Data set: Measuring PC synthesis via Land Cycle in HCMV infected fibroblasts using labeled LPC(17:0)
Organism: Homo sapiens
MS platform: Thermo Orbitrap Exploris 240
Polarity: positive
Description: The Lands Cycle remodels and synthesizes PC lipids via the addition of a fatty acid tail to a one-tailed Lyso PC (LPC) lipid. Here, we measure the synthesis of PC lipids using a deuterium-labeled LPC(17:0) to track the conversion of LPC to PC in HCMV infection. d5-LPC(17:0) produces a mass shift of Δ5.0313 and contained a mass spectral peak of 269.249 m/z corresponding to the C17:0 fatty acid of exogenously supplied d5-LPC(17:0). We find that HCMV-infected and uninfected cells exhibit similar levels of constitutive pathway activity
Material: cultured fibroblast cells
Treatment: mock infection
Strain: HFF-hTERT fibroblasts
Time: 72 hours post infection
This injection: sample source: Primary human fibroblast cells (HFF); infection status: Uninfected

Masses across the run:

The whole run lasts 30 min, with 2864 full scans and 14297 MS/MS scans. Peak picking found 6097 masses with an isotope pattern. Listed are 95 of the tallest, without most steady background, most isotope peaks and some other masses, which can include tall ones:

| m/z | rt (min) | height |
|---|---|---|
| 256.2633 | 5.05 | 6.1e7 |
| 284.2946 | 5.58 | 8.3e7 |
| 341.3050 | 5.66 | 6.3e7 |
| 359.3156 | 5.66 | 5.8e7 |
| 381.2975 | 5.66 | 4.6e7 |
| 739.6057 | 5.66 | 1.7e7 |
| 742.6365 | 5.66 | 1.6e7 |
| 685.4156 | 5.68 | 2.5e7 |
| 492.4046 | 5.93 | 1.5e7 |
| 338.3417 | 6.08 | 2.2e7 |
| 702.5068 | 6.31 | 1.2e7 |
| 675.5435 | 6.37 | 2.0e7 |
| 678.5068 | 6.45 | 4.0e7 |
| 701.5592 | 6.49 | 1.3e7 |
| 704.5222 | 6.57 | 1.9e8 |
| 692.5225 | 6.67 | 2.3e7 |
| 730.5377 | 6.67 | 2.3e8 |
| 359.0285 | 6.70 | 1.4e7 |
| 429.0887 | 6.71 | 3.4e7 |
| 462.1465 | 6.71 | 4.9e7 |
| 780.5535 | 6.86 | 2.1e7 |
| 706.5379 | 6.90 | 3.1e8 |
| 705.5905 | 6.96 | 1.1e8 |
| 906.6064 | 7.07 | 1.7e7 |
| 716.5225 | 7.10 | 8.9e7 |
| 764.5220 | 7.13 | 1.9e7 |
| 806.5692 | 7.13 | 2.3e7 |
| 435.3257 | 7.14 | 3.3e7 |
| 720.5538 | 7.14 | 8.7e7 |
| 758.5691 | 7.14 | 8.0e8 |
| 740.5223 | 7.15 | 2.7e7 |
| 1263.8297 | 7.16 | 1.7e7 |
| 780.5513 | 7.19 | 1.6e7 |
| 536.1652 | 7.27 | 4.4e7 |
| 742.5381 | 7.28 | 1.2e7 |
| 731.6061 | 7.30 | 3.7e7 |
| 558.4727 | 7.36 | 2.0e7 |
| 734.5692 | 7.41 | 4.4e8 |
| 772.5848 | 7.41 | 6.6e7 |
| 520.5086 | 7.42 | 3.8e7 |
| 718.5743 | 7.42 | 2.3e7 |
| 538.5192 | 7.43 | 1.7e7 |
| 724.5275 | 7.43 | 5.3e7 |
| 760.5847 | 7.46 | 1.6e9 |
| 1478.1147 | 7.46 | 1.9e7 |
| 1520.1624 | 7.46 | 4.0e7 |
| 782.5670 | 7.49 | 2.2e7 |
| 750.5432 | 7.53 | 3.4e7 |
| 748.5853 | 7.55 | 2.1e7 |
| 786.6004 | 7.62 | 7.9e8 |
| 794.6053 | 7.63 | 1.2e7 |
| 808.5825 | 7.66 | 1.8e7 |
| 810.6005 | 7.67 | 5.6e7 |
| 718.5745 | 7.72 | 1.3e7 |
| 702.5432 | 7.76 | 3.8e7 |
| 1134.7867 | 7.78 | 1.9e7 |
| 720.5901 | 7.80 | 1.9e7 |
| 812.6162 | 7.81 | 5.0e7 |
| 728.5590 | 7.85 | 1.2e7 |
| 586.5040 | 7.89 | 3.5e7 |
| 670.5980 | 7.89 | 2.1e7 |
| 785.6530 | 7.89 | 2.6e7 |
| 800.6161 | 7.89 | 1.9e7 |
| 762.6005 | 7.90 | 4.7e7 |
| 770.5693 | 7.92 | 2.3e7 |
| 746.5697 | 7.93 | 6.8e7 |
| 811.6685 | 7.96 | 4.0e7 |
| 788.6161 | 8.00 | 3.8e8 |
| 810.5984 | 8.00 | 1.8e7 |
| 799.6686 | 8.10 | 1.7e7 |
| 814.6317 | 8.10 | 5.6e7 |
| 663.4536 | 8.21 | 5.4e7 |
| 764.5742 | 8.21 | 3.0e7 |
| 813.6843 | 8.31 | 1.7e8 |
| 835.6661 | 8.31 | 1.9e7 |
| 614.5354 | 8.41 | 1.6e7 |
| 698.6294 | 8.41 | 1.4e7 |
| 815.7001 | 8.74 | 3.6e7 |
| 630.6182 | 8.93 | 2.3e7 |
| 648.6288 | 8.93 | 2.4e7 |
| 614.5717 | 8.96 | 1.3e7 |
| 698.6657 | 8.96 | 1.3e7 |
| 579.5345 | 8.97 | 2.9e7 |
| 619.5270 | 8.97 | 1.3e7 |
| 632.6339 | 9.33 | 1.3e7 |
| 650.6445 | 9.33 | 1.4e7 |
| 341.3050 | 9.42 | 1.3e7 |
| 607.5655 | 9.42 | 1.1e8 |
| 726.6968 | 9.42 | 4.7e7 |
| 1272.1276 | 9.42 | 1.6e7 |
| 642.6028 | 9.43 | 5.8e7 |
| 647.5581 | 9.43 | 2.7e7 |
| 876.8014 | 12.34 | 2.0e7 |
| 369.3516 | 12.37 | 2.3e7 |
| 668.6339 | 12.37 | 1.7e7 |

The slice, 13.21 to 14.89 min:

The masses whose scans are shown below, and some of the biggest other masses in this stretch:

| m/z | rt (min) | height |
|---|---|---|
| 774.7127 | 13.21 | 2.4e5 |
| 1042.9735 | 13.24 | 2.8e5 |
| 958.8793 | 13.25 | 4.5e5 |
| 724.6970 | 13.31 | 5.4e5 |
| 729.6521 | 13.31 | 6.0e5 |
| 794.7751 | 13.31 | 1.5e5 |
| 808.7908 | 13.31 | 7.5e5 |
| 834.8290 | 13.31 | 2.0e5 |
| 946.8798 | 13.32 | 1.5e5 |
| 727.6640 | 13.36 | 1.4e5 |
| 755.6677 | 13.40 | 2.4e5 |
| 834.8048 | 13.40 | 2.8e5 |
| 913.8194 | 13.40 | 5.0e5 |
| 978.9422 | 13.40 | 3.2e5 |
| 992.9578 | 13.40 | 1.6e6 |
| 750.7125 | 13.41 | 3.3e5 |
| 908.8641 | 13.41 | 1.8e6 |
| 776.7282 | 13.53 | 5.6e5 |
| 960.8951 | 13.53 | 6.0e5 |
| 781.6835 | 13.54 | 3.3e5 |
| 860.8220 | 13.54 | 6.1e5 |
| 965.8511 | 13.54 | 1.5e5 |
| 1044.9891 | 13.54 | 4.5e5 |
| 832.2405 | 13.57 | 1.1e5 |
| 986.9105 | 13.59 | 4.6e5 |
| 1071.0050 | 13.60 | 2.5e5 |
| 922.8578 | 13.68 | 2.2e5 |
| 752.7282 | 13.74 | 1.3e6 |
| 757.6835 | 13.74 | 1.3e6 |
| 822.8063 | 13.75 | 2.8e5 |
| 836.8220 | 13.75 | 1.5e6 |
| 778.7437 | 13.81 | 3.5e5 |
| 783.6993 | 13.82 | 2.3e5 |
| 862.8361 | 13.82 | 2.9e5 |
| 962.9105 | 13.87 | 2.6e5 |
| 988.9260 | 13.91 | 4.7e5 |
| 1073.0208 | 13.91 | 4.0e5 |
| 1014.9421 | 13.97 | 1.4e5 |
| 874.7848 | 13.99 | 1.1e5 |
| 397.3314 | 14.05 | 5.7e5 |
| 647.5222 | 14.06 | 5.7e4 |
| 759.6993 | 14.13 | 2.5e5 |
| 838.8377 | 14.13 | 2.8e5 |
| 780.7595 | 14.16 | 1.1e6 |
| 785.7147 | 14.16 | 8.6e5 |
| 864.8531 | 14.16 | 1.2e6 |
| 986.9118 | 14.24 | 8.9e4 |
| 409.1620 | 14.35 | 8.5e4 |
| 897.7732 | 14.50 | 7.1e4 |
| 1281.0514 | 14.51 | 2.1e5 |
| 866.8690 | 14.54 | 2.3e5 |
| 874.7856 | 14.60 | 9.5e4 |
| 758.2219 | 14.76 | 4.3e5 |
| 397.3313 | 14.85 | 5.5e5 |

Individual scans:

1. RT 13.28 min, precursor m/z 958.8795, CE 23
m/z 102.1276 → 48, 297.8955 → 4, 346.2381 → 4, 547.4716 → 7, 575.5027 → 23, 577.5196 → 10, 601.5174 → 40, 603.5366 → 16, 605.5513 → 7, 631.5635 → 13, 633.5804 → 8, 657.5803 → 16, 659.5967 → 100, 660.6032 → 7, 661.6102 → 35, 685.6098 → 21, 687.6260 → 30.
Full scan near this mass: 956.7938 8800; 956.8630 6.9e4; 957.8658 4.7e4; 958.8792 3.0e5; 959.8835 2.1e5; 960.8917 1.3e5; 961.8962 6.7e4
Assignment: The ion is C61H116NO6+. Estimated probability 1.00. Class: Glycerolipids.
Peak assignments:
346.2381 C21H32NO3+
547.4716 C35H63O4+
575.5027 C37H67O4+
577.5196 C37H69O4+
601.5174 C39H69O4+
605.5513 C39H73O4+
633.5804 C41H77O4+
657.5803 C43H77O4+
659.5967 C43H79O4+

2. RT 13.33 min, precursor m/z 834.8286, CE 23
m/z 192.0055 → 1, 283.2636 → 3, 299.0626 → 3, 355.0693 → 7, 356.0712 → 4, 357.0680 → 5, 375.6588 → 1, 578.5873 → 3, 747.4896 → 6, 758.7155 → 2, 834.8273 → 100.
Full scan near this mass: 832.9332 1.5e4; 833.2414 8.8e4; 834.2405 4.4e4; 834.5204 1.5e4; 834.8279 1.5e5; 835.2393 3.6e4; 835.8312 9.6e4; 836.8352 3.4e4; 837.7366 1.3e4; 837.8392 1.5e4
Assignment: Best ion formula, uncertain: C54H108NO4+. A better scan would help confirm this.

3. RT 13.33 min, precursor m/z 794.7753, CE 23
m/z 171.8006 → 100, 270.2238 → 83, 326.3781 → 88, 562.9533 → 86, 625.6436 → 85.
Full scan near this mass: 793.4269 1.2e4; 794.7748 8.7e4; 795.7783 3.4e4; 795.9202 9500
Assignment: Best ion formula, uncertain: C54H100NO2+. A better scan would help confirm this. Some main peaks are unassigned, so the spectrum may be mixed.

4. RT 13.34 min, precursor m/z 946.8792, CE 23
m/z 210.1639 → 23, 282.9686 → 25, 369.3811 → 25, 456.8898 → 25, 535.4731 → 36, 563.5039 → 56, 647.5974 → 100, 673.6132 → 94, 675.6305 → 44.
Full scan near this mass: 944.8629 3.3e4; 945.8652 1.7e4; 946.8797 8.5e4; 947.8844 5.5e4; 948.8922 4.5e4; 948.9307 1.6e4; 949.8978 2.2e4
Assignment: Best ion formula, uncertain: C60H116NO6+.
Peak assignments:
535.4731 C34H63O4+
563.5039 C36H67O4+
647.5974 C42H79O4+
673.6132 C44H81O4+

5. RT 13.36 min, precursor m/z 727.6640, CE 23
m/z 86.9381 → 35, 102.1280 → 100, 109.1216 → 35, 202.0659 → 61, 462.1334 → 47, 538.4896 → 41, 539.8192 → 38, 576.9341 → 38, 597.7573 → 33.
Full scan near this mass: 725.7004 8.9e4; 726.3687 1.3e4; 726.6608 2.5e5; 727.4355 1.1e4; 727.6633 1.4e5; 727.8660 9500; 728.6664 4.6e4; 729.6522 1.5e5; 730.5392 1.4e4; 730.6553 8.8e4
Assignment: Best ion formula, uncertain: C44H88NO6+. What was isolated is the M+1 isotope of that ion.

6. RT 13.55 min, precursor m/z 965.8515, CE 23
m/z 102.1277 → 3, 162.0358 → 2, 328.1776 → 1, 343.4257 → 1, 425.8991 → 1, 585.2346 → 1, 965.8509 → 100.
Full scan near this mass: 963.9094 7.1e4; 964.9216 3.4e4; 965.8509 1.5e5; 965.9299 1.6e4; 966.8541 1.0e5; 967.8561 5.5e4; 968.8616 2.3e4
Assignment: The ion is C61H114NaO6+. This ion alone may not settle the call.

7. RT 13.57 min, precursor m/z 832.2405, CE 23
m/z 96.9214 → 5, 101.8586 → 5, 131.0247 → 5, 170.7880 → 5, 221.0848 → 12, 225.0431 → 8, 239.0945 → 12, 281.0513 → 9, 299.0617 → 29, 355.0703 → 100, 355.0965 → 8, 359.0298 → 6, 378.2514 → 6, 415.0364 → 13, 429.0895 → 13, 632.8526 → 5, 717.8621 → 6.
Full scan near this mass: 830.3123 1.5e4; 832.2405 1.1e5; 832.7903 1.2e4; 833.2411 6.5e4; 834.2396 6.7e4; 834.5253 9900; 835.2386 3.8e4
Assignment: Reads as siloxane background ion. Estimated probability 0.95.

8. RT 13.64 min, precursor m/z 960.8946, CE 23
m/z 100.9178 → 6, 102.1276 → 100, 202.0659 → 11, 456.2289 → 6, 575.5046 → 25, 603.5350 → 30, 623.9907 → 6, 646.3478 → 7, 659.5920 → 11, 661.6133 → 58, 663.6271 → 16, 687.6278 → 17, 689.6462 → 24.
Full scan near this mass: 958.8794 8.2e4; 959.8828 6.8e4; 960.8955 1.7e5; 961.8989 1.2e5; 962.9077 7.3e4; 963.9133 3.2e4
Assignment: The ion is C61H118NO6+. Estimated probability 0.96. Class: Glycerolipids.
Peak assignments:
575.5046 C37H67O4+
603.5350 C39H71O4+
661.6133 C43H81O4+
663.6271 C43H83O4+
687.6278 C45H83O4+

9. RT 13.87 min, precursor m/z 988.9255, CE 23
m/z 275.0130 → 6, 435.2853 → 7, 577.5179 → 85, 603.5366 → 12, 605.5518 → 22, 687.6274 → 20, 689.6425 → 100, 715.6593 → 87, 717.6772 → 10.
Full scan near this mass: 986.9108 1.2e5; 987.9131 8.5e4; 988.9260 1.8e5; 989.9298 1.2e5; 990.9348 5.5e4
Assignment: triacylglycerol; TG 60:2; C63H118O6; [M+NH4]+.
Peak assignments:
577.5179 C37H69O4+
605.5518 C39H73O4+
687.6274 C45H83O4+
689.6425 C45H85O4+
715.6593 C47H87O4+
717.6772 C47H89O4+

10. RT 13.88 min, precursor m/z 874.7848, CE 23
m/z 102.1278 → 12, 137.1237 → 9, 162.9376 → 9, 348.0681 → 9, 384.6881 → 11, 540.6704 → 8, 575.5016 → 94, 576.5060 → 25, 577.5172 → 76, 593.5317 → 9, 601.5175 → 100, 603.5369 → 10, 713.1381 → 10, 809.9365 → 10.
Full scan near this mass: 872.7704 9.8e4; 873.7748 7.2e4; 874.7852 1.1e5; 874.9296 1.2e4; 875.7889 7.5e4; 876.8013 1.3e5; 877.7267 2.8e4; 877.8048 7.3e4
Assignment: The ion is C55H104NO6+. Estimated probability 1.00. Class: Glycerolipids.
Peak assignments:
575.5016 C37H67O4+
577.5172 C37H69O4+
601.5175 C39H69O4+

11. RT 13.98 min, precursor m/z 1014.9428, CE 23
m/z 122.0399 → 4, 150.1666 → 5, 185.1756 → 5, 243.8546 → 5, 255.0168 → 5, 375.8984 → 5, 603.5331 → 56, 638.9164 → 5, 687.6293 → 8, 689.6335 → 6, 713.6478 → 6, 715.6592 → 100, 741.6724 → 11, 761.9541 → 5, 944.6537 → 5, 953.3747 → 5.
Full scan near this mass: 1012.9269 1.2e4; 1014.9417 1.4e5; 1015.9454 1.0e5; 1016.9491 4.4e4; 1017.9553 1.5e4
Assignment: Level 3: TG 62:3 | C65H120O6 | [M+NH4]+. Sum composition; the individual chains are not resolved.
Peak assignments:
603.5331 C39H71O4+
687.6293 C45H83O4+
715.6592 C47H87O4+

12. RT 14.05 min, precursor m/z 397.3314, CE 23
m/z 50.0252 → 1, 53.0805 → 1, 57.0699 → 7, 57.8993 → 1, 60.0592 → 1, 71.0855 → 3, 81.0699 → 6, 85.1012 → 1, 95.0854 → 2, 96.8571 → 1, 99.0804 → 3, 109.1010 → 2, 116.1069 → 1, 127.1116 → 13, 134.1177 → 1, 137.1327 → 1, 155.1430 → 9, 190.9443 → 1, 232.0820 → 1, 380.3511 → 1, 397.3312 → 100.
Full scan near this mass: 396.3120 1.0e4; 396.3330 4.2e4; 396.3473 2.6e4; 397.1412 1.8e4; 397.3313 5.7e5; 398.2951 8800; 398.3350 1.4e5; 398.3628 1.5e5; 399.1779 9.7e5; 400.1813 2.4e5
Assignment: The ion is C24H45O4+. Estimated probability 0.99. Class: Fatty Acyls.
Ranked candidates for C24H46O5 [M+H-H2O]+:
[2-(hydroxymethyl)-2-(octanoyloxymethyl)butyl] decanoate, CCCCCCCCCC(=O)OCC(CC)(CO)COC(=O)CCCCCCC, p=0.18
none of these, p=0.82
Peak assignments:
57.0699 C4H9+
71.0855 C5H11+
81.0699 C6H9+
85.1012 C6H13+
95.0854 C7H11+
99.0804 C6H11O+
109.1010 C8H13+
127.1116 C8H15O+
137.1327 C10H17+
155.1430 C10H19O+
397.3312 C24H45O4+ precursor

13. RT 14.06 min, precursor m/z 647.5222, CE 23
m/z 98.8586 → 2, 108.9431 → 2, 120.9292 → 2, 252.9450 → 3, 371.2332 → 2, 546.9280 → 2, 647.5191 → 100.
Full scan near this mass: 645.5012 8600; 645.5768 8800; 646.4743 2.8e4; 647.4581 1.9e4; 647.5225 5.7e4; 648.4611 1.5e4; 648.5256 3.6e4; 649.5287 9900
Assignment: The ion is C38H72NaO6+. This ion alone may not settle the call.

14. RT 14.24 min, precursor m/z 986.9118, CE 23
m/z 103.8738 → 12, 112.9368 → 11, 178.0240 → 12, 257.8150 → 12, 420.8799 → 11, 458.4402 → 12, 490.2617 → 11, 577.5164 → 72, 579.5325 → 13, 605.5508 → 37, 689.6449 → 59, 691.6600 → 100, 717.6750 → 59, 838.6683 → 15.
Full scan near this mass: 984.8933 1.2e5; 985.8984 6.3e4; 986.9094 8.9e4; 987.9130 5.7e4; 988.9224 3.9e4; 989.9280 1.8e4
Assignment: Best ion formula, uncertain: C63H120NO6+.
Peak assignments:
605.5508 C39H73O4+
689.6449 C45H85O4+
691.6600 C45H87O4+
717.6750 C47H89O4+

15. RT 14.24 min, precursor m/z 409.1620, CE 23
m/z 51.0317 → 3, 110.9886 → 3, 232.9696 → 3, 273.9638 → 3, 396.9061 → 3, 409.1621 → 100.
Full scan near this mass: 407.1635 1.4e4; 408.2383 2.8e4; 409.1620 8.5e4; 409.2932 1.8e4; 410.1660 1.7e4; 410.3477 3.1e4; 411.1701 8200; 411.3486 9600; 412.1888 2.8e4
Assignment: Best ion formula, uncertain: C22H26NaO6+. This ion alone may not settle the call.

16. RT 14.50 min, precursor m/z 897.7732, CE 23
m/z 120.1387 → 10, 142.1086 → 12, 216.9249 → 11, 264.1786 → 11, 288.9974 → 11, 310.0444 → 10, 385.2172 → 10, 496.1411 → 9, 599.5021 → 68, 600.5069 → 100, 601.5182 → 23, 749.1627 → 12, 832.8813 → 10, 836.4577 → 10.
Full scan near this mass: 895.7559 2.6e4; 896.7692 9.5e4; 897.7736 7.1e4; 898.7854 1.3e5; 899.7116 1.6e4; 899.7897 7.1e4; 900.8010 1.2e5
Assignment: The ion is C57H102NO6+. What was isolated is the M+1 isotope of that ion.

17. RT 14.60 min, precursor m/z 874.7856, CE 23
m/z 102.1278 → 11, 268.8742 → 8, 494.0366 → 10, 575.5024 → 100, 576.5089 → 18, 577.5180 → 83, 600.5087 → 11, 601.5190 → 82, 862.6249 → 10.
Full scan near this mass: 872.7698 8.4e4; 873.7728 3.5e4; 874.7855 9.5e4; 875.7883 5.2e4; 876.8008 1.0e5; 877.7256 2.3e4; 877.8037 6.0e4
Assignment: The ion is C55H104NO6+. Estimated probability 1.00. Class: Glycerolipids.
Peak assignments:
575.5024 C37H67O4+
577.5180 C37H69O4+
601.5190 C39H69O4+

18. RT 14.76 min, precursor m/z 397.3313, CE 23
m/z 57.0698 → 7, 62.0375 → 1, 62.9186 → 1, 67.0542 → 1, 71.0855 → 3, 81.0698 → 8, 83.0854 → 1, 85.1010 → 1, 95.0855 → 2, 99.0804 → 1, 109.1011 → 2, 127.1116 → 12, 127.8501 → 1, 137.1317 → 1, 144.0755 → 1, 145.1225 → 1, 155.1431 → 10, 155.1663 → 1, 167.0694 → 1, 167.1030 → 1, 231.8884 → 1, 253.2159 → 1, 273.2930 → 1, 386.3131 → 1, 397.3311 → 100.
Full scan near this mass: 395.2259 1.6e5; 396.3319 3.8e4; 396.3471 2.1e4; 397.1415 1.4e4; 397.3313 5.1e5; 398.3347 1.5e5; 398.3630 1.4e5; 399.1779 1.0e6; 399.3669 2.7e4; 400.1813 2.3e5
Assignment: The ion is C24H45O4+. Estimated probability 0.99. Class: Fatty Acyls.
Ranked candidates for C24H46O5 [M+H-H2O]+:
[2-(hydroxymethyl)-2-(octanoyloxymethyl)butyl] decanoate, CCCCCCCCCC(=O)OCC(CC)(CO)COC(=O)CCCCCCC, p=0.18
none of these, p=0.82
Peak assignments:
57.0698 C4H9+
67.0542 C5H7+
71.0855 C5H11+
81.0698 C6H9+
83.0854 C6H11+
85.1010 C6H13+
95.0855 C7H11+
99.0804 C6H11O+
109.1011 C8H13+
127.1116 C8H15O+
137.1317 C10H17+
145.1225 C8H17O2+
155.1431 C10H19O+
167.0694 C9H11O3+
253.2159 C16H29O2+ (C8H16O2 lost)
397.3311 C24H45O4+ precursor

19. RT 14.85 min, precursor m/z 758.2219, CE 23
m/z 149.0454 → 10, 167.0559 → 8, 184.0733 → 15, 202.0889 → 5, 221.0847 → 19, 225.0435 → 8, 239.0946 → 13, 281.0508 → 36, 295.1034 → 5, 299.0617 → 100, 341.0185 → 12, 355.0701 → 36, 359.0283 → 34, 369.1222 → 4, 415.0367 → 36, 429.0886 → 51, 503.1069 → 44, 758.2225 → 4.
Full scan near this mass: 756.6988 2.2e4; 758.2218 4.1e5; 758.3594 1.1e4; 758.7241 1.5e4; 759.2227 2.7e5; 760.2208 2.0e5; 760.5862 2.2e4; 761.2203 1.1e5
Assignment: No confident match or formula.

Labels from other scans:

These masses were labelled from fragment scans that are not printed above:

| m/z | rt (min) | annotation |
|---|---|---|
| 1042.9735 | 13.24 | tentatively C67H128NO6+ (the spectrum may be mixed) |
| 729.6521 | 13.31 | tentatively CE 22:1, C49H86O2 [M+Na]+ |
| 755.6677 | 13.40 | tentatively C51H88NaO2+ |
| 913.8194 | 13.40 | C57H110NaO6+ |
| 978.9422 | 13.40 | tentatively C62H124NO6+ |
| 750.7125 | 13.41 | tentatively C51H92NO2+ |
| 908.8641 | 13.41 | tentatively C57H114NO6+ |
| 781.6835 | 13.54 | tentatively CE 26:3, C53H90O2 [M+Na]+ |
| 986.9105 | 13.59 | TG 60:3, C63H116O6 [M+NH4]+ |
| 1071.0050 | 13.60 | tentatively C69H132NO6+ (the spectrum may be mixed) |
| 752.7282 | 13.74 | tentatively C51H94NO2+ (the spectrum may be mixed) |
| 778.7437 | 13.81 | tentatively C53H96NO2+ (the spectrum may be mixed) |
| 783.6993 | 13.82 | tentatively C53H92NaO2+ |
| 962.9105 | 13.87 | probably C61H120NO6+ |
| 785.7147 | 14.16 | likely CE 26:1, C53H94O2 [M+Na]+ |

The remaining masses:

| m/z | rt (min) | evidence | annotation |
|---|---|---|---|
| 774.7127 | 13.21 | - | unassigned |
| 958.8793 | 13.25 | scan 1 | C61H116NO6+ |
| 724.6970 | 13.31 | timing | probably [M+NH4]+ of the molecule that gives 729.6521 (tentatively CE 22:1) |
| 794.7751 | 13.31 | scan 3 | tentatively C54H100NO2+ (the spectrum may be mixed) |
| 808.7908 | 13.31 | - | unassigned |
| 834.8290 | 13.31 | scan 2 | tentatively C54H108NO4+ |
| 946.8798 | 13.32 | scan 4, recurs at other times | tentatively C60H116NO6+ (perhaps background, or a peak's tail) |
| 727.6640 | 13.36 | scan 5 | perhaps an isotope peak of C44H88NO6+ |
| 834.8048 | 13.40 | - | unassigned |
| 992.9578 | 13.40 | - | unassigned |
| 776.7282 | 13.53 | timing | probably [M+NH4]+ of the molecule that gives 781.6835 (tentatively CE 26:3) |
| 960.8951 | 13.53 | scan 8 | C61H118NO6+ |
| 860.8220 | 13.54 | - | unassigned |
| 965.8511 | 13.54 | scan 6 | probably C61H114NaO6+ |
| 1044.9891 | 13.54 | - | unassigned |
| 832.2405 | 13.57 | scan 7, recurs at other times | probably a siloxane background ion (perhaps background, or a peak's tail) |
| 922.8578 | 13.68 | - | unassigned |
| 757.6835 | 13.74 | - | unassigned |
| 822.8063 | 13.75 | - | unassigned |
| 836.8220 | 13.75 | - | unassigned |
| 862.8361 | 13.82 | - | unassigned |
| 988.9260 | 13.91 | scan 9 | TG 60:2, C63H118O6 [M+NH4]+ |
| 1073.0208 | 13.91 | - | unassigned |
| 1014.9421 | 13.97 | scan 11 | TG 62:3, C65H120O6 [M+NH4]+ |
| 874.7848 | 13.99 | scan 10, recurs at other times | C55H104NO6+ (perhaps background, or a peak's tail) |
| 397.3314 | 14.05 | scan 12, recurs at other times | C24H45O4+ (perhaps background, or a peak's tail) |
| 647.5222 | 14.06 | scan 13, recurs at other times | probably C38H72NaO6+ (perhaps background, or a peak's tail) |
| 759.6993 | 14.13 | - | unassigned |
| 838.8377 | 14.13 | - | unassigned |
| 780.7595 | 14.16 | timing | probably [M+NH4]+ of the molecule that gives 785.7147 (likely CE 26:1) |
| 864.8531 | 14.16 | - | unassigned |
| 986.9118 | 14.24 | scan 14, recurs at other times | tentatively C63H120NO6+ (perhaps background, or a peak's tail) |
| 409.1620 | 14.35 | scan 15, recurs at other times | tentatively C22H26NaO6+ (perhaps background, or a peak's tail) |
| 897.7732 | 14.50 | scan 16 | perhaps an isotope peak of C57H102NO6+ |
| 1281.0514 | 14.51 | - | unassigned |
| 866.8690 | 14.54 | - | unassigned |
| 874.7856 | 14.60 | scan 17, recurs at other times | C55H104NO6+ (perhaps background, or a peak's tail) |
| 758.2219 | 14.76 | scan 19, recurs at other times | unassigned (perhaps background, or a peak's tail) |
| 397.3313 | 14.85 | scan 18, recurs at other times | C24H45O4+ (perhaps background, or a peak's tail) |

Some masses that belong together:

- At 13.31 min, 2 masses probably come from one molecule, tentatively CE 22:1 (C49H86O2): 729.6521 [M+Na]+ and 724.6970 [M+NH4]+.
- At 13.54 min, 2 masses probably come from one molecule, tentatively CE 26:3 (C53H90O2): 781.6835 [M+Na]+ and 776.7282 [M+NH4]+.
- At 14.16 min, 2 masses probably come from one molecule, likely CE 26:1 (C53H94O2): 785.7147 [M+Na]+ and 780.7595 [M+NH4]+.